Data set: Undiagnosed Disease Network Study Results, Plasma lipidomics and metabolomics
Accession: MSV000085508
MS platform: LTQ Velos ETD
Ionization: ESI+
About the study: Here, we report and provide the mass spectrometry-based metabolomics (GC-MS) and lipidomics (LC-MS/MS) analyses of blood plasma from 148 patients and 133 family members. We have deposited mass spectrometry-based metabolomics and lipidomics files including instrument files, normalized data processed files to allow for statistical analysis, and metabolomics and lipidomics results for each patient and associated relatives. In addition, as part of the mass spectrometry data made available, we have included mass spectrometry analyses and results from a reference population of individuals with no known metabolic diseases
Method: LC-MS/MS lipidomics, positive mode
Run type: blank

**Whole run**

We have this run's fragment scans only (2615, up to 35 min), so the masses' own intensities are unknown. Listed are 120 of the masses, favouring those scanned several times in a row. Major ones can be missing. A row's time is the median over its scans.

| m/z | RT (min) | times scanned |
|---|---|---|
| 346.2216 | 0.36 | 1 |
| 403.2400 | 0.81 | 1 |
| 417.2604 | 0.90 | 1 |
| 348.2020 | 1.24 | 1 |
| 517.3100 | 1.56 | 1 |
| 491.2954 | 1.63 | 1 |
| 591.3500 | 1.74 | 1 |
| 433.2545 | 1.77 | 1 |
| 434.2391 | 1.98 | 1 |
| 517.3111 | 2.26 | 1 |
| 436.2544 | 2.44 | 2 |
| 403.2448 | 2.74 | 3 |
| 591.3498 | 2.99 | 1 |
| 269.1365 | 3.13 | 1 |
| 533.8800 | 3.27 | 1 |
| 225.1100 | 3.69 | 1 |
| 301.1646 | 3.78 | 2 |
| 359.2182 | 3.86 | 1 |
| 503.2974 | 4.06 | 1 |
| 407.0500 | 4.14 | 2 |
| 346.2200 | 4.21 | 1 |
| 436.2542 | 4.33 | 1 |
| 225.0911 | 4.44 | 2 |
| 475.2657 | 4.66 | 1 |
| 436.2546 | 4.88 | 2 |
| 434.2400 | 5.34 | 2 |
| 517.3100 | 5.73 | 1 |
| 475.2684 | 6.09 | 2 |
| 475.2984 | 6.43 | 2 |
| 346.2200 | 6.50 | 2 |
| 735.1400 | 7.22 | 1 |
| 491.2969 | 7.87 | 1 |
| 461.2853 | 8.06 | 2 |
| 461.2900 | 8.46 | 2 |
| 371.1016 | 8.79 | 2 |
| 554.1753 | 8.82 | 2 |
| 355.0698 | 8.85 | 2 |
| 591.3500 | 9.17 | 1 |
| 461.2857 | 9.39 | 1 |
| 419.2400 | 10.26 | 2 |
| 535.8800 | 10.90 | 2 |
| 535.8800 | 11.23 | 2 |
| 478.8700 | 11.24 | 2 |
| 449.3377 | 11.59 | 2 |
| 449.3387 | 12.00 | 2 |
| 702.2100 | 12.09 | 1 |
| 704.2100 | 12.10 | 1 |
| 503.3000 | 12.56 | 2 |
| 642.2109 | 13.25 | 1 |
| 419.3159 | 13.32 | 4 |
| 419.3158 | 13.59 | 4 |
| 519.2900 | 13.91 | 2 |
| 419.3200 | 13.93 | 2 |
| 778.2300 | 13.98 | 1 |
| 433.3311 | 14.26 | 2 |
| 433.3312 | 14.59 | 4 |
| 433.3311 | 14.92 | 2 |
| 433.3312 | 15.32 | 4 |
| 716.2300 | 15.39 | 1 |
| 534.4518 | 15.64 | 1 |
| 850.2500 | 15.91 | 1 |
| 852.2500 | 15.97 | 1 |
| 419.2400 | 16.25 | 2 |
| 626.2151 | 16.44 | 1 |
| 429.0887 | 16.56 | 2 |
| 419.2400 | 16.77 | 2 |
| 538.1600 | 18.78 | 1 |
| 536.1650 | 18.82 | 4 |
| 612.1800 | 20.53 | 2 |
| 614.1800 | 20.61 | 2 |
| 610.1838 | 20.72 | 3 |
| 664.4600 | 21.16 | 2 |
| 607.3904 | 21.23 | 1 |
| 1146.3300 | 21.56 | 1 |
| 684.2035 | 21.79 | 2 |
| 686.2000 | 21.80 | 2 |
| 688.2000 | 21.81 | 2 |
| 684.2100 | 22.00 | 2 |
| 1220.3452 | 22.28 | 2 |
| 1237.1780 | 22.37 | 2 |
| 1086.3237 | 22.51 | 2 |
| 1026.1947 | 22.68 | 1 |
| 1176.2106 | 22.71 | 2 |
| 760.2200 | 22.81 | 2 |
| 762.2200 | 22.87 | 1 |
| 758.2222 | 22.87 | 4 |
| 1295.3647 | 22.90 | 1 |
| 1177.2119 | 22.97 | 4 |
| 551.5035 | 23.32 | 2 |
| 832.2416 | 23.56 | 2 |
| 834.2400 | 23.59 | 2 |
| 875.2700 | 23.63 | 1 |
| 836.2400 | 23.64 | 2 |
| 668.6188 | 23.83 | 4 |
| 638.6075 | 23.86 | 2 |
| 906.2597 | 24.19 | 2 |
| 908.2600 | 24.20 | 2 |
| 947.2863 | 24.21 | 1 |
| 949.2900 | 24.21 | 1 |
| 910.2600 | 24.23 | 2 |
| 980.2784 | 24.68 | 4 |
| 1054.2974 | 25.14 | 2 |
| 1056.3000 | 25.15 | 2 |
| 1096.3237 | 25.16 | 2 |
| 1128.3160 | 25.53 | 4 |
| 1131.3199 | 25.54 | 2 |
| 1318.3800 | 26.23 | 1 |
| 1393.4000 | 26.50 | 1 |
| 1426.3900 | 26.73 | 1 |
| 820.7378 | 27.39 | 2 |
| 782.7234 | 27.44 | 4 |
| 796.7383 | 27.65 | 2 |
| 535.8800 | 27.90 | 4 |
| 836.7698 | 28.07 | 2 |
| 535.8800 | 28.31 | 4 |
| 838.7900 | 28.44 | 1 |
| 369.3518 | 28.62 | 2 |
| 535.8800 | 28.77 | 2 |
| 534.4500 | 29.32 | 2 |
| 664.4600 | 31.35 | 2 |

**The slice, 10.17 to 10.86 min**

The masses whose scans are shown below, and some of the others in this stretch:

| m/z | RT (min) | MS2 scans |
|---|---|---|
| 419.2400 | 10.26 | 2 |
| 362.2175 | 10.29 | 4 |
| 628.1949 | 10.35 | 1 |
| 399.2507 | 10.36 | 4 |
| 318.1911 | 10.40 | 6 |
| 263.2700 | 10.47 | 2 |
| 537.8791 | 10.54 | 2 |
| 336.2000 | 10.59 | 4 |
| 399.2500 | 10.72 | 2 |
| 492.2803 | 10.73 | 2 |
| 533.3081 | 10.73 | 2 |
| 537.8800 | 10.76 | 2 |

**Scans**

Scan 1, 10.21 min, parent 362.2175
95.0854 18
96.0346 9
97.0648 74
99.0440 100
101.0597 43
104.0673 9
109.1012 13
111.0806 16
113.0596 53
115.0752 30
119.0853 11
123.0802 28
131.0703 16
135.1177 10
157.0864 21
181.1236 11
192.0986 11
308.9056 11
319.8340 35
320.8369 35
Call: Likely formula C17H28O7 ([M+NH4]+, ion C17H32NO7+). Confidence 0.77.
Fragment ions: 95.0854 C7H11+ | 97.0648 C6H9O+ | 99.0440 C5H7O2+ | 101.0597 C5H9O2+ | 109.1012 C8H13+ | 111.0806 C7H11O+ | 113.0596 C6H9O2+ | 115.0752 C6H11O2+ | 119.0853 C9H11+ | 123.0802 C8H11O+ | 131.0703 C6H11O3+ | 135.1177 C10H15+ | 157.0864 C8H13O3+

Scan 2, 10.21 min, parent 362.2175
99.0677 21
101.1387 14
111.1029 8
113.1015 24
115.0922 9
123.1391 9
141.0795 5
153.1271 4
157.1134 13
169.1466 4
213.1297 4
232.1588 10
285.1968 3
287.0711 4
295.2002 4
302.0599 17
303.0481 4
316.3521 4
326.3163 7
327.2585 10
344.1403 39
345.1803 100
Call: Composition C17H32NO7+; not identified further. This scan alone may not settle the call.

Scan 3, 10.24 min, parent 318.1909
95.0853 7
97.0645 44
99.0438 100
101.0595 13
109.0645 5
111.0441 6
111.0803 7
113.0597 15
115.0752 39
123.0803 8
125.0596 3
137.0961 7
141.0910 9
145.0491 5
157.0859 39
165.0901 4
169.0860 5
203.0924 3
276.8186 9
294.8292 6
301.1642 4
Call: Likely formula C15H24O6 ([M+NH4]+, ion C15H28NO6+). Confidence 0.87.
Chance of each structure for C15H24O6 [M+NH4]+: 0.11 CC=COC1C(C2COC(C)(C)O2)OC2OC(C)(C)OC21 | 0.89 none of these
Fragment ions: 95.0853 C7H11+ | 97.0645 C6H9O+ | 99.0438 C5H7O2+ | 101.0595 C5H9O2+ | 109.0645 C7H9O+ | 111.0441 C6H7O2+ | 111.0803 C7H11O+ | 113.0597 C6H9O2+ | 115.0752 C6H11O2+ | 123.0803 C8H11O+ (C7H17NO5 lost) | 137.0961 C9H13O+ (C6H15NO5 lost) | 141.0910 C8H13O2+ (C7H15NO4 lost) | 145.0491 C6H9O4+ (C9H19NO2 lost) | 157.0859 C8H13O3+ (C7H15NO3 lost) | 169.0860 C9H13O3+ (C6H15NO3 lost)

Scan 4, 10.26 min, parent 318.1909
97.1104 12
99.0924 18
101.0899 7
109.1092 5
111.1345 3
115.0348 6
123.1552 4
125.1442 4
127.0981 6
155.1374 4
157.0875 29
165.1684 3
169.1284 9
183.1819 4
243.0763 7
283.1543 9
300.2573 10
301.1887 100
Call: Composition C15H28NO6+; not identified further. This scan alone may not settle the call. Confidence 0.96.
Fragment ions: 283.1543 C15H23O5+ (H2O + NH3 lost)

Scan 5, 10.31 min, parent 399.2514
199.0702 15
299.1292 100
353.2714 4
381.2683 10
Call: Composition C18H40O7P+; not identified further. This scan alone may not settle the call. Some main peaks are unassigned, so the spectrum may be mixed.

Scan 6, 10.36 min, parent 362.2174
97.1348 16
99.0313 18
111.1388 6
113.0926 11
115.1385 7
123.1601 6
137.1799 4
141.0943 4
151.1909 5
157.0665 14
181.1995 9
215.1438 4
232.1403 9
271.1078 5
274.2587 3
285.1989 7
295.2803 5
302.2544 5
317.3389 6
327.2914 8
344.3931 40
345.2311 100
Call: Composition C17H32NO7+; not identified further. This scan alone may not settle the call.

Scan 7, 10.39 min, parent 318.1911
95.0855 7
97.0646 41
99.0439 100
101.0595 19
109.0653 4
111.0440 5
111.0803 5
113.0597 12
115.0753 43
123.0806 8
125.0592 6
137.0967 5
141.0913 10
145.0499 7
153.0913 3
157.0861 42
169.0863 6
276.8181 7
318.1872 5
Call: Likely formula C15H24O6 ([M+NH4]+, ion C15H28NO6+). Confidence 0.87.
Chance of each structure for C15H24O6 [M+NH4]+: 0.11 CC=COC1C(C2COC(C)(C)O2)OC2OC(C)(C)OC21 | 0.89 none of these
Fragment ions: 95.0855 C7H11+ | 97.0646 C6H9O+ | 99.0439 C5H7O2+ | 101.0595 C5H9O2+ | 111.0440 C6H7O2+ | 111.0803 C7H11O+ | 113.0597 C6H9O2+ | 115.0753 C6H11O2+ | 123.0806 C8H11O+ (C7H17NO5 lost) | 125.0592 C7H9O2+ (C8H19NO4 lost) | 137.0967 C9H13O+ (C6H15NO5 lost) | 141.0913 C8H13O2+ (C7H15NO4 lost) | 145.0499 C6H9O4+ (C9H19NO2 lost) | 157.0861 C8H13O3+ (C7H15NO3 lost) | 169.0863 C9H13O3+ (C6H15NO3 lost)

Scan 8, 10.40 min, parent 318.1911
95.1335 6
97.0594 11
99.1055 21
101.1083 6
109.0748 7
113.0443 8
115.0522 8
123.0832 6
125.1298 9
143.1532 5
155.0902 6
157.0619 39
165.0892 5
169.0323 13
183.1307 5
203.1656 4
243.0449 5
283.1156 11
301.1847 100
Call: Composition C15H28NO6+; not identified further. This scan alone may not settle the call. Some main peaks are unassigned, so the spectrum may be mixed.

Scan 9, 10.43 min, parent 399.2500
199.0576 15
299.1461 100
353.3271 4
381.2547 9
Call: Composition C18H40O7P+; not identified further. This scan alone may not settle the call. Some main peaks are unassigned, so the spectrum may be mixed.

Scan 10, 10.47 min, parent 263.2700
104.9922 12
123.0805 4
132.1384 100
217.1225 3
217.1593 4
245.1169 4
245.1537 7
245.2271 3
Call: Best ion formula, uncertain: C14H35N2O2+. Confidence 0.74.
Fragment ions: 132.1384 C7H18NO+ (C7H17NO lost)

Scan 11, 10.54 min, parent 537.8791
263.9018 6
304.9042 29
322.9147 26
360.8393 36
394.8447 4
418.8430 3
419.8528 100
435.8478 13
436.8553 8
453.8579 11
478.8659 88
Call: Reads as inorganic or metal-containing ion. Confidence 0.80.

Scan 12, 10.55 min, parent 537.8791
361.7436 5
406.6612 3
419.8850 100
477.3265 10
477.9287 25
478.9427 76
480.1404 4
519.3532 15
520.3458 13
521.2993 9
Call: Reads as inorganic or metal-containing ion. This scan alone may not settle the call. Confidence 0.78.

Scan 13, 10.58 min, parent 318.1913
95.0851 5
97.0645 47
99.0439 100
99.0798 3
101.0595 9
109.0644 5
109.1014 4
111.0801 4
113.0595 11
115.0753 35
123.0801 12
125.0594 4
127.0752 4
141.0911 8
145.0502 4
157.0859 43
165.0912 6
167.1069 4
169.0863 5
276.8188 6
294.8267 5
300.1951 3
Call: Likely formula C15H24O6 ([M+NH4]+, ion C15H28NO6+). Confidence 0.86.
Chance of each structure for C15H24O6 [M+NH4]+: 0.11 CC=COC1C(C2COC(C)(C)O2)OC2OC(C)(C)OC21 | 0.89 none of these
Fragment ions: 95.0851 C7H11+ | 97.0645 C6H9O+ | 99.0439 C5H7O2+ | 101.0595 C5H9O2+ | 109.0644 C7H9O+ | 109.1014 C8H13+ | 111.0801 C7H11O+ | 113.0595 C6H9O2+ | 115.0753 C6H11O2+ | 123.0801 C8H11O+ (C7H17NO5 lost) | 127.0752 C7H11O2+ (C8H17NO4 lost) | 141.0911 C8H13O2+ (C7H15NO4 lost) | 145.0502 C6H9O4+ (C9H19NO2 lost) | 157.0859 C8H13O3+ (C7H15NO3 lost) | 165.0912 C10H13O2+ | 169.0863 C9H13O3+ (C6H15NO3 lost)

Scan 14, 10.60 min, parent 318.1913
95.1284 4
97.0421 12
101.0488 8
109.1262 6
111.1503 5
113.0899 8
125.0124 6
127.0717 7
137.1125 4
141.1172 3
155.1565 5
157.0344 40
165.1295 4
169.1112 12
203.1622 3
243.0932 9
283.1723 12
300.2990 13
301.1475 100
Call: Composition C15H28NO6+; not identified further. This scan alone may not settle the call. Some main peaks are unassigned, so the spectrum may be mixed.

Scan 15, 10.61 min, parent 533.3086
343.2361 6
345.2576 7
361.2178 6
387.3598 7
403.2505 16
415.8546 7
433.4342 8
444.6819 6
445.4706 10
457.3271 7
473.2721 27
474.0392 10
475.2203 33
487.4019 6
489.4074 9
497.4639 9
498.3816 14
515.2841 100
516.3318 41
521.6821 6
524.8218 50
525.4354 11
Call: Best ion formula, uncertain: C30H45O8+. This scan alone may not settle the call.

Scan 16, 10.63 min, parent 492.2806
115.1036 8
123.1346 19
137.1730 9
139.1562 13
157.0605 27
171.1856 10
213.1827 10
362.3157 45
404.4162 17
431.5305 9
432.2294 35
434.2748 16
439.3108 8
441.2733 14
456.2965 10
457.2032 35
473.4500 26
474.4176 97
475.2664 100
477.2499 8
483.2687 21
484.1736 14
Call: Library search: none. No confident formula. By mass alone: 171.1856 C10H23N2+, 157.0605 C6H9N2O3+.

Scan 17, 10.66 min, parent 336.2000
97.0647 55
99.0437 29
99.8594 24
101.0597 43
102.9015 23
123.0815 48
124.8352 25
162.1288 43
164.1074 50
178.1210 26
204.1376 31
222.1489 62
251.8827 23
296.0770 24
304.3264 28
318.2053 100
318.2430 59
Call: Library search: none. No confident formula. By mass alone: 164.1074 C10H14NO+, 101.0597 C5H9O2+, 99.0437 C5H7O2+, 97.0647 C6H9O+.

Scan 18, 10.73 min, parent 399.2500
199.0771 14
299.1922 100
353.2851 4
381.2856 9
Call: Composition C18H40O7P+; not identified further. This scan alone may not settle the call. Some main peaks are unassigned, so the spectrum may be mixed.

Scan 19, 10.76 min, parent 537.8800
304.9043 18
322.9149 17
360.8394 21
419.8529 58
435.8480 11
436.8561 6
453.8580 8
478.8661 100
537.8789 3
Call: Reads as inorganic or metal-containing ion. Confidence 0.80.

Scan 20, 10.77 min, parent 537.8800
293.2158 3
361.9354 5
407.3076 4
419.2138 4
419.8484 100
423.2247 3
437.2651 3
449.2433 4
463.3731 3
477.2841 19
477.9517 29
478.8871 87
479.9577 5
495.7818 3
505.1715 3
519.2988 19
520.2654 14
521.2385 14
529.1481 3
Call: Reads as inorganic or metal-containing ion. Confidence 0.80.

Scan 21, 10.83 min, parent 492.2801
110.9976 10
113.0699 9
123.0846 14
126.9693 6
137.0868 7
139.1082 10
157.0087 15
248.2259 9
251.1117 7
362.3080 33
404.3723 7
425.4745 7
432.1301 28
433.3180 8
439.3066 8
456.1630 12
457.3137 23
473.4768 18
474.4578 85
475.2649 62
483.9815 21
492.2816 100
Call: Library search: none. No confident formula.

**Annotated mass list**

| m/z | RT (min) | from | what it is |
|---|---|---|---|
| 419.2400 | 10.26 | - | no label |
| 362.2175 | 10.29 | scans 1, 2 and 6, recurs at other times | probably C17H28O7 [M+NH4]+ (perhaps background, or a peak's tail) |
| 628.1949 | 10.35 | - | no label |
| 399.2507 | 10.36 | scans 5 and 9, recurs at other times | probably C18H40O7P+ (the spectrum may be mixed) (perhaps background, or a peak's tail) |
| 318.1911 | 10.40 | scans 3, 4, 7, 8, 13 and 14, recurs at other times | probably C15H24O6 [M+NH4]+ (perhaps background, or a peak's tail) |
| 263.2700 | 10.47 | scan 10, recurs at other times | tentatively C14H35N2O2+ (perhaps background, or a peak's tail) |
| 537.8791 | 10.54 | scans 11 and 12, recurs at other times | probably an inorganic or metal-containing ion (perhaps background, or a peak's tail) |
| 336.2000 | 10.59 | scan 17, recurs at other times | no label (perhaps background, or a peak's tail) |
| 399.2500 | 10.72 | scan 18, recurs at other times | probably C18H40O7P+ (the spectrum may be mixed) (perhaps background, or a peak's tail) |
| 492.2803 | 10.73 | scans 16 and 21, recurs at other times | no label (perhaps background, or a peak's tail) |
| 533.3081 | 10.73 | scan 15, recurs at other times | tentatively C30H45O8+ (perhaps background, or a peak's tail) |
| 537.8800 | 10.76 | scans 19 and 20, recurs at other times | probably an inorganic or metal-containing ion (perhaps background, or a peak's tail) |